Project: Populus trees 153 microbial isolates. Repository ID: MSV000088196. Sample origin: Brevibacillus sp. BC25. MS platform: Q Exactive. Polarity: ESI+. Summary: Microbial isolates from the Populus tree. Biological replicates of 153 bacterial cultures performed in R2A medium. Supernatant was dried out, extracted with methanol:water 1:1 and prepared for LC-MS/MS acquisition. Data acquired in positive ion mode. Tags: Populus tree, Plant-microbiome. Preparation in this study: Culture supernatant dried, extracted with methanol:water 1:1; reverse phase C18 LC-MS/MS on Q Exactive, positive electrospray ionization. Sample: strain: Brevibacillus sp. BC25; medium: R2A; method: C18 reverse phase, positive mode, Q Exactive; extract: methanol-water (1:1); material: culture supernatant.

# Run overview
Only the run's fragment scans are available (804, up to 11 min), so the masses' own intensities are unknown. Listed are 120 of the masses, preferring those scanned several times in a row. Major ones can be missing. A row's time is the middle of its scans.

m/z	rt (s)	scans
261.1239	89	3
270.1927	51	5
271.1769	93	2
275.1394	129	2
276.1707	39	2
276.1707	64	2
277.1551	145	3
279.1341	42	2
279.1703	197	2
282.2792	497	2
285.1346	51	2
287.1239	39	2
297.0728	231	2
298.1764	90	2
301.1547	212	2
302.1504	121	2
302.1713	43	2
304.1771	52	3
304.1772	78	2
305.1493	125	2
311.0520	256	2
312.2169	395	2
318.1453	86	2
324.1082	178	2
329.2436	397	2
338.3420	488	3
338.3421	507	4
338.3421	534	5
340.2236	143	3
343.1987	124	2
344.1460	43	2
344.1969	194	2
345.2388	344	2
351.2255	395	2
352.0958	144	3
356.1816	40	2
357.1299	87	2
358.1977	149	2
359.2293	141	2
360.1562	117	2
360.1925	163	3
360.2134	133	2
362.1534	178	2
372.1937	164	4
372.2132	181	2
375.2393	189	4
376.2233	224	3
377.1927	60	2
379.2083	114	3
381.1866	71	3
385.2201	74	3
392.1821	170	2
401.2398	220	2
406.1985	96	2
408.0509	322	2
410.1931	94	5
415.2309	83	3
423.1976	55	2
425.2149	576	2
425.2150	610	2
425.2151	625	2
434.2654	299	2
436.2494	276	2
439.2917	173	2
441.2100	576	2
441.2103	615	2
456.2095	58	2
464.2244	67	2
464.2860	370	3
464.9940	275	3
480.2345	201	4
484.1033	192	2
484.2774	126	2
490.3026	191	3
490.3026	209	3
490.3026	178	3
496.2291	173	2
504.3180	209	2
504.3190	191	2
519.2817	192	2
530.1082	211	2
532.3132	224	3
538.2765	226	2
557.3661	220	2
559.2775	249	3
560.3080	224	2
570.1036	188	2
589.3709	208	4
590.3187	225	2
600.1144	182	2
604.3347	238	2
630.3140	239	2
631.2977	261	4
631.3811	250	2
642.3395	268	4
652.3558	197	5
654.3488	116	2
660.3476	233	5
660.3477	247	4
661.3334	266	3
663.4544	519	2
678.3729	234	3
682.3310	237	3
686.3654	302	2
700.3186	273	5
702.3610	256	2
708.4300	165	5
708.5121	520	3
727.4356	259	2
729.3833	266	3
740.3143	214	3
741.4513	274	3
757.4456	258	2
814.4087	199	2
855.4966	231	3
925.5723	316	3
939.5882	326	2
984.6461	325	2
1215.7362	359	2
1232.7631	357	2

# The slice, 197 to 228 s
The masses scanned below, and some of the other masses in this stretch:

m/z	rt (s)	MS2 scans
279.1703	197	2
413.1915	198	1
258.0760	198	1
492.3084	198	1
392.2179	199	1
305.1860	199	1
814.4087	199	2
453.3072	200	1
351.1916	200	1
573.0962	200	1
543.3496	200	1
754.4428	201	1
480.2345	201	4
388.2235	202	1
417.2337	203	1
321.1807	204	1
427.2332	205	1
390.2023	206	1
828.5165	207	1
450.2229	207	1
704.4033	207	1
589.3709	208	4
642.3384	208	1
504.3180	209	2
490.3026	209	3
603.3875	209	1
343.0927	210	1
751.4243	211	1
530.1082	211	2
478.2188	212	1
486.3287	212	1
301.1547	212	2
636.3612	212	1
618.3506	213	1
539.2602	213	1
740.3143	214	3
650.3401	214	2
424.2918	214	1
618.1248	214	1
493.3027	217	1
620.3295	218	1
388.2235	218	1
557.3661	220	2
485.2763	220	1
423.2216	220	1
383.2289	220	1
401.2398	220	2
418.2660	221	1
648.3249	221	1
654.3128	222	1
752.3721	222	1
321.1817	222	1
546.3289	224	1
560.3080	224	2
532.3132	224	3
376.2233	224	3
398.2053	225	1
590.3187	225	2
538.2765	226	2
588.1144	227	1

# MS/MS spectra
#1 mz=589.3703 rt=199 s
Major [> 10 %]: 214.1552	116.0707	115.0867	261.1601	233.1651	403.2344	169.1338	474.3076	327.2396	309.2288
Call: [M+H]+ of C30H48N6O6; a weak lead is CC(C)CC(NC(=O)C(CCCN)NC(=O)C(N)C(C)C)C(=O)NC(Cc1ccccc1)C(=O)N1CCCC1C(=O)O or something close to it. Class: Polypeptides.
Candidates for C30H48N6O6 [M+H]+, with the chance of each: CC(C)CC(NC(=O)C(CCCN)NC(=O)C(N)C(C)C)C(=O)NC(Cc1ccccc1)C(=O)N1CCCC1C(=O)O 0.16; not listed 0.84
Assigned peaks: 115.0867: C5H11N2O+; 116.0707: C5H10NO2+; 169.1338: C9H17N2O+; 214.1552: C10H20N3O2+; 233.1651: C14H21N2O+; 261.1601: C15H21N2O2+; 309.2288: C16H29N4O2+; 327.2396: C16H31N4O3+; 403.2344: C21H31N4O4+; 474.3076: C25H40N5O4+

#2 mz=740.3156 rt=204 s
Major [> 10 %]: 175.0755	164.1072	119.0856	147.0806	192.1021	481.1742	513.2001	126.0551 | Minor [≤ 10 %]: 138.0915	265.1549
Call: Fragments with one fitting formula: 164.1072 C10H14NO+, 138.0915 C8H12NO+, 126.0551 C6H8NO2+, 119.0856 C9H11+. Formula candidates: C39H47N3NaO10+ 0.09.

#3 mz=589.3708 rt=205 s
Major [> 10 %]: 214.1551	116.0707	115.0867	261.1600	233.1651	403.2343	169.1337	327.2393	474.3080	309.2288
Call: [M+H]+ of C30H48N6O6; a weak lead is CC(C)CC(NC(=O)C(CCCN)NC(=O)C(N)C(C)C)C(=O)NC(Cc1ccccc1)C(=O)N1CCCC1C(=O)O or something close to it. Class: Polypeptides.
Candidates for C30H48N6O6 [M+H]+, with the chance of each: CC(C)CC(NC(=O)C(CCCN)NC(=O)C(N)C(C)C)C(=O)NC(Cc1ccccc1)C(=O)N1CCCC1C(=O)O 0.16; not listed 0.84
Assigned peaks: 115.0867: C5H11N2O+; 116.0707: C5H10NO2+; 169.1337: C9H17N2O+; 214.1551: C10H20N3O2+; 233.1651: C14H21N2O+; 261.1600: C15H21N2O2+; 309.2288: C16H29N4O2+; 327.2393: C16H31N4O3+; 403.2343: C21H31N4O4+; 474.3080: C25H40N5O4+

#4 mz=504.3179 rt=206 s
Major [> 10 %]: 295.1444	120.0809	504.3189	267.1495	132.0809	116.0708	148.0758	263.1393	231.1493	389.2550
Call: C26H42N5O5+; most likely C26H41N5O5 as [M+H]+. No structure assigned. This scan alone may not settle the call.
Assigned peaks: 116.0708: C5H10NO2+; 132.0809: C9H10N+; 148.0758: C9H10NO+; 231.1493: C14H19N2O+; 263.1393: C14H19N2O3+; 267.1495: C17H19N2O+; 389.2550: C21H33N4O3+; 504.3189: C26H42N5O5+ (precursor)

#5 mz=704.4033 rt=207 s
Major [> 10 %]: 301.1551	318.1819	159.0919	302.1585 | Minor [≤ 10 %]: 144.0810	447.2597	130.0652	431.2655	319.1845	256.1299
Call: Fragments with one fitting formula: 159.0919 C10H11N2+, 144.0810 C10H10N+, 130.0652 C9H8N+. Often a marker: 159.0919 (tryptophan immonium); isomers are possible.

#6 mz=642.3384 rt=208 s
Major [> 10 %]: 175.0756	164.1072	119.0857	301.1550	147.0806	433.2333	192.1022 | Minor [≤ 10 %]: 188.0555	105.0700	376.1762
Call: Fragments with one fitting formula: 164.1072 C10H14NO+, 119.0857 C9H11+, 105.0700 C8H9+. Formula candidates: C34H48N3O9+ 0.14.

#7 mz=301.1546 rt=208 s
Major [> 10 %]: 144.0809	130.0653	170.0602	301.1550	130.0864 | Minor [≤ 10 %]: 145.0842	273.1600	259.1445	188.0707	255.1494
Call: Composition C17H21N2O3+; not identified further.
Assigned peaks: 130.0653: C9H8N+; 130.0864: C6H12NO2+; 144.0809: C10H10N+; 170.0602: C11H8NO+; 259.1445: C15H19N2O2+ (loss of C2H2O); 273.1600: C16H21N2O2+ (loss of CO); 301.1550: C17H21N2O3+ (precursor)

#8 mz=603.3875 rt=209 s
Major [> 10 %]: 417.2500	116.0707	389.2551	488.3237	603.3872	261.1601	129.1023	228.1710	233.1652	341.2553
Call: C31H51N6O6+; most likely C31H50N6O6 as [M+H]+. No structure assigned. Class: Polypeptides.
Assigned peaks: 116.0707: C5H10NO2+; 129.1023: C6H13N2O+; 228.1710: C11H22N3O2+; 233.1652: C14H21N2O+; 261.1601: C15H21N2O2+; 341.2553: C17H33N4O3+; 389.2551: C21H33N4O3+; 417.2500: C22H33N4O4+; 488.3237: C26H42N5O4+; 603.3872: C31H51N6O6+ (precursor)

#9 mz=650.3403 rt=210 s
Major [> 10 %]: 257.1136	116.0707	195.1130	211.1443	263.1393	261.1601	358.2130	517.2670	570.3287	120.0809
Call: Fragments with one fitting formula: 116.0707 C5H10NO2+.

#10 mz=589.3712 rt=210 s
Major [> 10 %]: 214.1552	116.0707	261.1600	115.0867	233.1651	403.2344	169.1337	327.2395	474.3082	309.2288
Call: [M+H]+ of C30H48N6O6; a weak lead is CC(C)CC(NC(=O)C(CCCN)NC(=O)C(N)C(C)C)C(=O)NC(Cc1ccccc1)C(=O)N1CCCC1C(=O)O or something close to it. Class: Polypeptides.
Candidates for C30H48N6O6 [M+H]+, with the chance of each: CC(C)CC(NC(=O)C(CCCN)NC(=O)C(N)C(C)C)C(=O)NC(Cc1ccccc1)C(=O)N1CCCC1C(=O)O 0.16; not listed 0.84
Assigned peaks: 115.0867: C5H11N2O+; 116.0707: C5H10NO2+; 169.1337: C9H17N2O+; 214.1552: C10H20N3O2+; 233.1651: C14H21N2O+; 261.1600: C15H21N2O2+; 309.2288: C16H29N4O2+; 327.2395: C16H31N4O3+; 403.2344: C21H31N4O4+; 474.3082: C25H40N5O4+

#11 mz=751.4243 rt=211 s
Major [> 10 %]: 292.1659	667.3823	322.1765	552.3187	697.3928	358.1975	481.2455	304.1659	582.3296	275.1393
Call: Neutral losses: 3 H2O to 697.3928.

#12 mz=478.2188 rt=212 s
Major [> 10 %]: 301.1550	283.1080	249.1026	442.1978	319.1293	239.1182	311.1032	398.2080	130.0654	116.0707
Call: Neutral losses: 2 H2O to 442.1978. Fragments with one fitting formula: 130.0654 C9H8N+, 116.0707 C5H10NO2+. Often a marker: 130.0654 (indole methylene); isomers are possible.

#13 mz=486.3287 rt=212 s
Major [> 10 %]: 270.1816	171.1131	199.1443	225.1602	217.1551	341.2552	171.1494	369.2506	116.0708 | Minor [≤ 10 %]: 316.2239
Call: C23H44N5O6+; most likely C23H43N5O6 as [M+H]+. No structure assigned.
Assigned peaks: 116.0708: C5H10NO2+; 171.1131: C8H15N2O2+; 171.1494: C9H19N2O+; 199.1443: C10H19N2O2+; 217.1551: C10H21N2O3+; 225.1602: C12H21N2O2+; 270.1816: C13H24N3O3+; 316.2239: C15H30N3O4+; 341.2552: C17H33N4O3+; 369.2506: C18H33N4O4+

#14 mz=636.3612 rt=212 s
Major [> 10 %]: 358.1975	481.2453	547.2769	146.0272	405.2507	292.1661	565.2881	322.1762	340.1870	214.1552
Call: Tentative composition C31H50N5O9+. This scan alone may not settle the call.
Assigned peaks: 214.1552: C10H20N3O2+; 292.1661: C15H22N3O3+; 322.1762: C16H24N3O4+; 340.1870: C16H26N3O5+; 358.1975: C16H28N3O6+; 405.2507: C21H33N4O4+; 481.2453: C25H37O9+; 547.2769: C27H39N4O8+ (loss of C4H11NO); 565.2881: C27H41N4O9+ (loss of C4H9N)

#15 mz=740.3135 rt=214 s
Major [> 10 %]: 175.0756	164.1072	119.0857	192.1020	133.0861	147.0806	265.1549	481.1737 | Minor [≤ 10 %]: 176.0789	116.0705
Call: Fragments with one fitting formula: 164.1072 C10H14NO+, 133.0861 C6H13O3+, 119.0857 C9H11+, 116.0705 C5H10NO2+. Often a marker: 133.0861 (polyethylene glycol unit); isomers are possible.

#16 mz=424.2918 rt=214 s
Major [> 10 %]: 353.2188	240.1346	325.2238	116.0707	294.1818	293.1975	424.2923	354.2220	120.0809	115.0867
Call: C21H38N5O4+; most likely C21H37N5O4 as [M+H]+. No structure assigned. Class: Carboxylic acids and derivatives.
Assigned peaks: 115.0867: C5H11N2O+; 116.0707: C5H10NO2+; 240.1346: C11H18N3O3+; 293.1975: C15H25N4O2+; 294.1818: C15H24N3O3+; 325.2238: C16H29N4O3+ (loss of C5H9NO); 353.2188: C17H29N4O4+ (loss of C4H9N); 424.2923: C21H38N5O4+ (precursor)

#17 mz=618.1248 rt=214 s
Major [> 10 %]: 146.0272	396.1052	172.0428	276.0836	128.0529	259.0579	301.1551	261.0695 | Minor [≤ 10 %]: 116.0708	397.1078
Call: Fragments with one fitting formula: 116.0708 C5H10NO2+. Formula candidates: C23H28N3O15S+ 0.14.

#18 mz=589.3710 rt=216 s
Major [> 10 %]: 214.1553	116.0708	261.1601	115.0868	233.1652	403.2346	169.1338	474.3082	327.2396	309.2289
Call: [M+H]+ of C30H48N6O6; a weak lead is CC(C)CC(NC(=O)C(CCCN)NC(=O)C(N)C(C)C)C(=O)NC(Cc1ccccc1)C(=O)N1CCCC1C(=O)O or something close to it. Class: Polypeptides.
Candidates for C30H48N6O6 [M+H]+, with the chance of each: CC(C)CC(NC(=O)C(CCCN)NC(=O)C(N)C(C)C)C(=O)NC(Cc1ccccc1)C(=O)N1CCCC1C(=O)O 0.16; not listed 0.84
Assigned peaks: 115.0868: C5H11N2O+; 116.0708: C5H10NO2+; 169.1338: C9H17N2O+; 214.1553: C10H20N3O2+; 233.1652: C14H21N2O+; 261.1601: C15H21N2O2+; 309.2289: C16H29N4O2+; 327.2396: C16H31N4O3+; 403.2346: C21H31N4O4+; 474.3082: C25H40N5O4+

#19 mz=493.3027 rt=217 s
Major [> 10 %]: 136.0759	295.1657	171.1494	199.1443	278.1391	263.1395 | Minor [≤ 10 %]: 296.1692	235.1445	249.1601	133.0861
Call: C25H41N4O6+; most likely C25H40N4O6 as [M+H]+. No structure assigned. Class: Polypeptides.
Assigned peaks: 136.0759: C8H10NO+; 171.1494: C9H19N2O+; 199.1443: C10H19N2O2+; 235.1445: C13H19N2O2+; 249.1601: C14H21N2O2+; 263.1395: C14H19N2O3+; 278.1391: C15H20NO4+; 295.1657: C15H23N2O4+

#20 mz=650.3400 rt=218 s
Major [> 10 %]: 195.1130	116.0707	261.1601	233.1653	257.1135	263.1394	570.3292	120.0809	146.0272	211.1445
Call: Fragments with one fitting formula: 116.0707 C5H10NO2+.

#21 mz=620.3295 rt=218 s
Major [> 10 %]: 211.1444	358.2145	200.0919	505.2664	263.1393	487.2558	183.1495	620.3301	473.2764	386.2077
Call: C30H46N5O9+; most likely C30H45N5O9 as [M+H]+. No structure assigned.
Assigned peaks: 183.1495: C10H19N2O+; 200.0919: C9H14NO4+; 211.1444: C11H19N2O2+; 263.1393: C14H19N2O3+; 358.2145: C22H30O4+•; 386.2077: C21H28N3O4+; 487.2558: C25H35N4O6+; 505.2664: C25H37N4O7+; 620.3301: C30H46N5O9+ (precursor)

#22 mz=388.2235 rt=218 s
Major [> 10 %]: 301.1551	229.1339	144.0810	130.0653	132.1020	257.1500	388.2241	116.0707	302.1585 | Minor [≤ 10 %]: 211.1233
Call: C21H30N3O4+; most likely C21H29N3O4 as [M+H]+. No structure assigned.
Assigned peaks: 116.0707: C5H10NO2+; 130.0653: C9H8N+; 132.1020: C6H14NO2+; 144.0810: C10H10N+; 211.1233: C14H15N2+; 229.1339: C14H17N2O+; 257.1500: C12H21N2O4+; 301.1551: C17H21N2O3+ (loss of C4H9NO); 388.2241: C21H30N3O4+ (precursor)

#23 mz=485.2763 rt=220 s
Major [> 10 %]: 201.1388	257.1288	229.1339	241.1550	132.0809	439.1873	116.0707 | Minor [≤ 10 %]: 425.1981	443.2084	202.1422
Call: C26H37N4O5+; most likely C26H36N4O5 as [M+H]+. No structure assigned. Class: Carboxylic acids and derivatives.
Assigned peaks: 116.0707: C5H10NO2+; 132.0809: C9H10N+; 201.1388: C13H17N2+; 229.1339: C14H17N2O+; 241.1550: C12H21N2O3+; 257.1288: C15H17N2O2+

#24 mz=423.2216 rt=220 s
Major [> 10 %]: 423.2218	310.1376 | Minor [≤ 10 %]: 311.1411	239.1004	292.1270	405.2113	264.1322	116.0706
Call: C18H32N4NaO6+; most likely C18H32N4O6 as [M+Na]+. No structure assigned.
Assigned peaks: 239.1004: C9H16N2NaO4+; 310.1376: C12H21N3NaO5+; 423.2218: C18H32N4NaO6+ (precursor)

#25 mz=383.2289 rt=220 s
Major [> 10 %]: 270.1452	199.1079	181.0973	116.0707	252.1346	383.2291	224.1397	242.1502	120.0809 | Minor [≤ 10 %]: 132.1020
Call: Composition C18H31N4O5+; not identified further.
Assigned peaks: 116.0707: C5H10NO2+; 132.1020: C6H14NO2+; 181.0973: C9H13N2O2+; 199.1079: C9H15N2O3+; 224.1397: C11H18N3O2+; 242.1502: C11H20N3O3+; 252.1346: C12H18N3O3+; 270.1452: C12H20N3O4+; 383.2291: C18H31N4O5+ (precursor)

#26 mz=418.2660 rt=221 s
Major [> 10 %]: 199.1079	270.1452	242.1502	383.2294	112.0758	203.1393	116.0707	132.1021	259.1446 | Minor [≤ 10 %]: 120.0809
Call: Elutes with scan 24, and together they fit one molecule, C18H32N4O6, as [M+Na]+ there and [M+NH4]+ here. The ion is then C18H36N5O6+.
Assigned peaks: 112.0758: C6H10NO+; 116.0707: C5H10NO2+; 132.1021: C6H14NO2+; 199.1079: C9H15N2O3+; 203.1393: C9H19N2O3+; 242.1502: C11H20N3O3+; 259.1446: C15H19N2O2+; 270.1452: C12H20N3O4+; 383.2294: C18H31N4O5+ (loss of H2O + NH3)

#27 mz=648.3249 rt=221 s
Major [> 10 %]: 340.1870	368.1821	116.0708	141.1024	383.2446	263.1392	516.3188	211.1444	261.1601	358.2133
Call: Tentative composition C31H46N5O10+.
Assigned peaks: 116.0708: C5H10NO2+; 141.1024: C7H13N2O+; 211.1444: C11H19N2O2+; 261.1601: C15H21N2O2+; 263.1392: C14H19N2O3+; 340.1870: C16H26N3O5+; 358.2133: C20H28N3O3+; 368.1821: C17H26N3O6+

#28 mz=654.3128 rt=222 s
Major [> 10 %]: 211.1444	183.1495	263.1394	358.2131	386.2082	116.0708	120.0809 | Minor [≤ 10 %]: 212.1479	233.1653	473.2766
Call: Fragments with one fitting formula: 116.0708 C5H10NO2+.

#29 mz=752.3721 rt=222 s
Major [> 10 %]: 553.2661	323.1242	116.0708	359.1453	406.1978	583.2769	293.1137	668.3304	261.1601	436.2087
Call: Fragments with one fitting formula: 116.0708 C5H10NO2+.

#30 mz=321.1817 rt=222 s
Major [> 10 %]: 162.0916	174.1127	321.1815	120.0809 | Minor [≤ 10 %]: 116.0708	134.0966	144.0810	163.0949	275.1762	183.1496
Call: C17H25N2O4+; most likely C17H24N2O4 as [M+H]+. No structure assigned. Class: Carboxylic acids and derivatives.
Assigned peaks: 116.0708: C5H10NO2+; 134.0966: C9H12N+; 144.0810: C10H10N+; 162.0916: C10H12NO+; 174.1127: C8H16NO3+; 183.1496: C10H19N2O+; 275.1762: C16H23N2O2+ (loss of CH2O2); 321.1815: C17H25N2O4+ (precursor)

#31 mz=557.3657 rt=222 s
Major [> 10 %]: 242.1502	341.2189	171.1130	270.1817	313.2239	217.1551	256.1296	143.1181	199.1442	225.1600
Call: C26H49N6O7+; most likely C26H48N6O7 as [M+H]+. No structure assigned. Class: Polypeptides.
Assigned peaks: 143.1181: C7H15N2O+; 171.1130: C8H15N2O2+; 199.1442: C10H19N2O2+; 217.1551: C10H21N2O3+; 225.1600: C12H21N2O2+; 242.1502: C11H20N3O3+; 256.1296: C11H18N3O4+; 270.1817: C13H24N3O3+; 313.2239: C15H29N4O3+; 341.2189: C16H29N4O4+

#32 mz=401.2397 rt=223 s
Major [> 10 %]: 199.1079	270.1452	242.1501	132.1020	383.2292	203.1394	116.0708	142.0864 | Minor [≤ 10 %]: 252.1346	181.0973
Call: Elutes with scan 24, and the two masses fit one molecule, C18H32N4O6, as [M+Na]+ there and [M+H]+ here. So this ion is probably C18H33N4O6+.
Assigned peaks: 116.0708: C5H10NO2+; 132.1020: C6H14NO2+; 142.0864: C7H12NO2+; 181.0973: C9H13N2O2+; 199.1079: C9H15N2O3+; 203.1394: C9H19N2O3+; 242.1501: C11H20N3O3+; 252.1346: C12H18N3O3+; 270.1452: C12H20N3O4+; 383.2292: C18H31N4O5+ (loss of H2O)

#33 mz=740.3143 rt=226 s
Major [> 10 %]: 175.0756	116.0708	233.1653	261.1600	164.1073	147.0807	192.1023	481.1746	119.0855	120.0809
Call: Fragments with one fitting formula: 164.1073 C10H14NO+, 119.0855 C9H11+, 116.0708 C5H10NO2+. Formula candidates: C39H47N3NaO10+ 0.23.

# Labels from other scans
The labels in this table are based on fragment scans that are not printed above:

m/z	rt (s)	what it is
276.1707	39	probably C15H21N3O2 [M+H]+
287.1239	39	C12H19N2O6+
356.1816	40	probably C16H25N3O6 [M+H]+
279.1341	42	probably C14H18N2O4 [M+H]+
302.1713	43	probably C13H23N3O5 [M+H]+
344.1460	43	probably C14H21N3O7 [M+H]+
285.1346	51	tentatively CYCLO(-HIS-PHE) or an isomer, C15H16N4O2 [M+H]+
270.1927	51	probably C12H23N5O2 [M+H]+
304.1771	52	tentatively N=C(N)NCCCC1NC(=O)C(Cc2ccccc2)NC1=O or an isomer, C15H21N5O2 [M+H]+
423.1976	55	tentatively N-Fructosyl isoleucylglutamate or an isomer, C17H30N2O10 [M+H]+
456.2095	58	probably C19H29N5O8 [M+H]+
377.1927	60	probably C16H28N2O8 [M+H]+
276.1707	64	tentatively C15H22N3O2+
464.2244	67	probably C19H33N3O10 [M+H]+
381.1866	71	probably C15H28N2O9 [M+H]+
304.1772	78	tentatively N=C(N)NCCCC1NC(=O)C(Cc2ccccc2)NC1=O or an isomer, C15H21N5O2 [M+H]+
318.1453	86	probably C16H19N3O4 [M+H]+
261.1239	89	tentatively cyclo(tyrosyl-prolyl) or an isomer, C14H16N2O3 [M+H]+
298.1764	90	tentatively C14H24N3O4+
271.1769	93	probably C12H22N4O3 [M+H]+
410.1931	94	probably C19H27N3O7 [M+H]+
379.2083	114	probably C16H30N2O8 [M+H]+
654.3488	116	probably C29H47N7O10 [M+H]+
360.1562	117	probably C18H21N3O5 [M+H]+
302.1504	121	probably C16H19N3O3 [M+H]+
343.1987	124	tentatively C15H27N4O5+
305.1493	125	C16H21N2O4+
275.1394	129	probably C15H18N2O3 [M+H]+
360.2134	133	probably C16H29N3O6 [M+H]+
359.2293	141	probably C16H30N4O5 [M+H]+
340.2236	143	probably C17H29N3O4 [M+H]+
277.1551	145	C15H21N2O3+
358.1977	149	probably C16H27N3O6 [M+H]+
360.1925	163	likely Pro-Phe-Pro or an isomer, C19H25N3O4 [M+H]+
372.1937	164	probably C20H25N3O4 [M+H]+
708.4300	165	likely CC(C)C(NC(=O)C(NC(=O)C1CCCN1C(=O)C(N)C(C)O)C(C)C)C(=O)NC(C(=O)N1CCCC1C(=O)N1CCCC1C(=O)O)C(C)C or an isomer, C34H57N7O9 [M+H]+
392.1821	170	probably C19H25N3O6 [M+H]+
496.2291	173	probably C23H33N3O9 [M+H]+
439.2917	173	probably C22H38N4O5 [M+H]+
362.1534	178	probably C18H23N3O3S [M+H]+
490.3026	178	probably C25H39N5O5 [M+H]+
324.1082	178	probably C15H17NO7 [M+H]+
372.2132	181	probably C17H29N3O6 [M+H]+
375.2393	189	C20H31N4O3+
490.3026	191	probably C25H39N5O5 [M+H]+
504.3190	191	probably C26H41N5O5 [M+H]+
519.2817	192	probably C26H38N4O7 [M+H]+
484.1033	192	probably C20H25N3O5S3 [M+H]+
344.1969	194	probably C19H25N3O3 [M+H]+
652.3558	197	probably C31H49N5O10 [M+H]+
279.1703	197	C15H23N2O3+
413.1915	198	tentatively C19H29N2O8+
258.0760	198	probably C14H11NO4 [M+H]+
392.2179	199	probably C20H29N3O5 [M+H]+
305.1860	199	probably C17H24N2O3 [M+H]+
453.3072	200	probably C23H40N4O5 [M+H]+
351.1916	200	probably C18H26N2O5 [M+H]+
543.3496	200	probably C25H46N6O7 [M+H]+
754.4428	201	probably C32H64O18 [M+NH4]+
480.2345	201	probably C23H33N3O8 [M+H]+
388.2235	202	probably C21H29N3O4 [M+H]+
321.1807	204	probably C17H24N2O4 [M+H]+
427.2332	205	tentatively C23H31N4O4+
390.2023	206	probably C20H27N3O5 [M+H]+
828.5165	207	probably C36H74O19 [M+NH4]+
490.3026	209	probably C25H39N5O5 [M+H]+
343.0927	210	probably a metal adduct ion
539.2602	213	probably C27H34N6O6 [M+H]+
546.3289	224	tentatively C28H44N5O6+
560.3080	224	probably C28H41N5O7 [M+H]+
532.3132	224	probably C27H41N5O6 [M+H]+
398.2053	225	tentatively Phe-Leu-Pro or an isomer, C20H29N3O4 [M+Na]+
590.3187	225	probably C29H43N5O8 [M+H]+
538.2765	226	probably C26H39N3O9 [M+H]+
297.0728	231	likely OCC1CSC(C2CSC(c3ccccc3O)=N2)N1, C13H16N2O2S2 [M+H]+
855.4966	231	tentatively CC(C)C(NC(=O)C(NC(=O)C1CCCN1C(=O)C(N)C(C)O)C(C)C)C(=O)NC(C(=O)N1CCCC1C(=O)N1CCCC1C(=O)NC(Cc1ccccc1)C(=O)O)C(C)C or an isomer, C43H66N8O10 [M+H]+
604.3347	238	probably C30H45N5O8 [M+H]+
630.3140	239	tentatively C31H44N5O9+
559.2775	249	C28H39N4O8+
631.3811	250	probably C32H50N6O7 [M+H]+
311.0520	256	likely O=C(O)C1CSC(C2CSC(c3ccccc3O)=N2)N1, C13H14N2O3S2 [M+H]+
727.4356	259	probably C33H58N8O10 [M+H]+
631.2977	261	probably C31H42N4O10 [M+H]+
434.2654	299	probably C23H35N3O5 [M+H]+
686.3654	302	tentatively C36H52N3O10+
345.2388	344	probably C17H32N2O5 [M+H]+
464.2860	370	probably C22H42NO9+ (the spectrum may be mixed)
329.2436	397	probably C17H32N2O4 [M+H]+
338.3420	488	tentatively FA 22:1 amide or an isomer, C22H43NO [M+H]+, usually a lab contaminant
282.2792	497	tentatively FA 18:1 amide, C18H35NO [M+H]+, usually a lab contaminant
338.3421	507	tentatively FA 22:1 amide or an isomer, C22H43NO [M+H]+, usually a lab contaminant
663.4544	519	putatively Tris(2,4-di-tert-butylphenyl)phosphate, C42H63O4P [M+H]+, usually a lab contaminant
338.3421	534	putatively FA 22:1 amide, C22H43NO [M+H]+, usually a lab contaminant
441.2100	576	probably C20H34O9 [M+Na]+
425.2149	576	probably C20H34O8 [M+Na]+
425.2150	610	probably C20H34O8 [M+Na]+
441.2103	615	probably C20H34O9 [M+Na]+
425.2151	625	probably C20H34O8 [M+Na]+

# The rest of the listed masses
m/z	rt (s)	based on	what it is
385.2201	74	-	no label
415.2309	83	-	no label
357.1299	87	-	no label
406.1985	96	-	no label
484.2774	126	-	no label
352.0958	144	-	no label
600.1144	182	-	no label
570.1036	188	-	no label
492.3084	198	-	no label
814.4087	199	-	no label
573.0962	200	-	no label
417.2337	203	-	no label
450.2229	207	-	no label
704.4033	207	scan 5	no label
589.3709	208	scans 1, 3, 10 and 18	tentatively CC(C)CC(NC(=O)C(CCCN)NC(=O)C(N)C(C)C)C(=O)NC(Cc1ccccc1)C(=O)N1CCCC1C(=O)O or an isomer, C30H48N6O6 [M+H]+
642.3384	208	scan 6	no label
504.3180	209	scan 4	probably C26H41N5O5 [M+H]+
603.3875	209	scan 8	probably C31H50N6O6 [M+H]+
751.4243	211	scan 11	no label
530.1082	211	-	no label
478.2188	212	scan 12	no label
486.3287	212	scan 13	probably C23H43N5O6 [M+H]+
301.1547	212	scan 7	C17H21N2O3+
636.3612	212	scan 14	tentatively C31H50N5O9+
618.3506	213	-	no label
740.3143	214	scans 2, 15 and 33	no label
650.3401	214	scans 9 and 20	no label
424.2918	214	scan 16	probably C21H37N5O4 [M+H]+
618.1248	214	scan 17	no label
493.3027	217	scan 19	probably C25H40N4O6 [M+H]+
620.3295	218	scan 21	probably C30H45N5O9 [M+H]+
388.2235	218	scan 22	probably C21H29N3O4 [M+H]+
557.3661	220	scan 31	probably C26H48N6O7 [M+H]+
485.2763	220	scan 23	probably C26H36N4O5 [M+H]+
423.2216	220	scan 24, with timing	probably [M+Na]+ of the molecule that gives 401.2398 (C18H32N4O6)
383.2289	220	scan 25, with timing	probably [M+H-H2O]+ of the molecule that gives 401.2398 (C18H32N4O6)
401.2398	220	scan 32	probably C18H32N4O6 [M+H]+
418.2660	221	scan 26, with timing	probably [M+NH4]+ of the molecule that gives 401.2398 (C18H32N4O6)
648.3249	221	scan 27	tentatively C31H46N5O10+
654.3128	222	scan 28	no label
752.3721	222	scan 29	no label
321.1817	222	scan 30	probably C17H24N2O4 [M+H]+
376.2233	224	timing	probably [M+H]+ of the molecule that gives 398.2053 (tentatively Phe-Leu-Pro or an isomer)
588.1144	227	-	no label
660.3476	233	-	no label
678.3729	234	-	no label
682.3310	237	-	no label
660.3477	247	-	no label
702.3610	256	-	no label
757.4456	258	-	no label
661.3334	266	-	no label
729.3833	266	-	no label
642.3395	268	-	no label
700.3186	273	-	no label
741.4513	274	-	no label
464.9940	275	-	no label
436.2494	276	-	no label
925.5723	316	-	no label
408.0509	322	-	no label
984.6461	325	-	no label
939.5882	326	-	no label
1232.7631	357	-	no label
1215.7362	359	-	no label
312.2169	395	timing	probably [M+H-NH3]+ of the molecule that gives 329.2436 (C17H32N2O4)
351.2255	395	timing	probably [M+Na]+ of the molecule that gives 329.2436 (C17H32N2O4)
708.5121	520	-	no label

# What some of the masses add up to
- At 220 s, 4 masses probably come from one molecule, C18H32N4O6: 401.2398 [M+H]+, 423.2216 [M+Na]+, 418.2660 [M+NH4]+ and 383.2289 [M+H-H2O]+.
- At 225 s, 2 masses probably come from one molecule, tentatively Phe-Leu-Pro or an isomer (C20H29N3O4): 398.2053 [M+Na]+ and 376.2233 [M+H]+.
- At 397 s, 3 masses probably come from one molecule, C17H32N2O4: 329.2436 [M+H]+, 351.2255 [M+Na]+ and 312.2169 [M+H-NH3]+.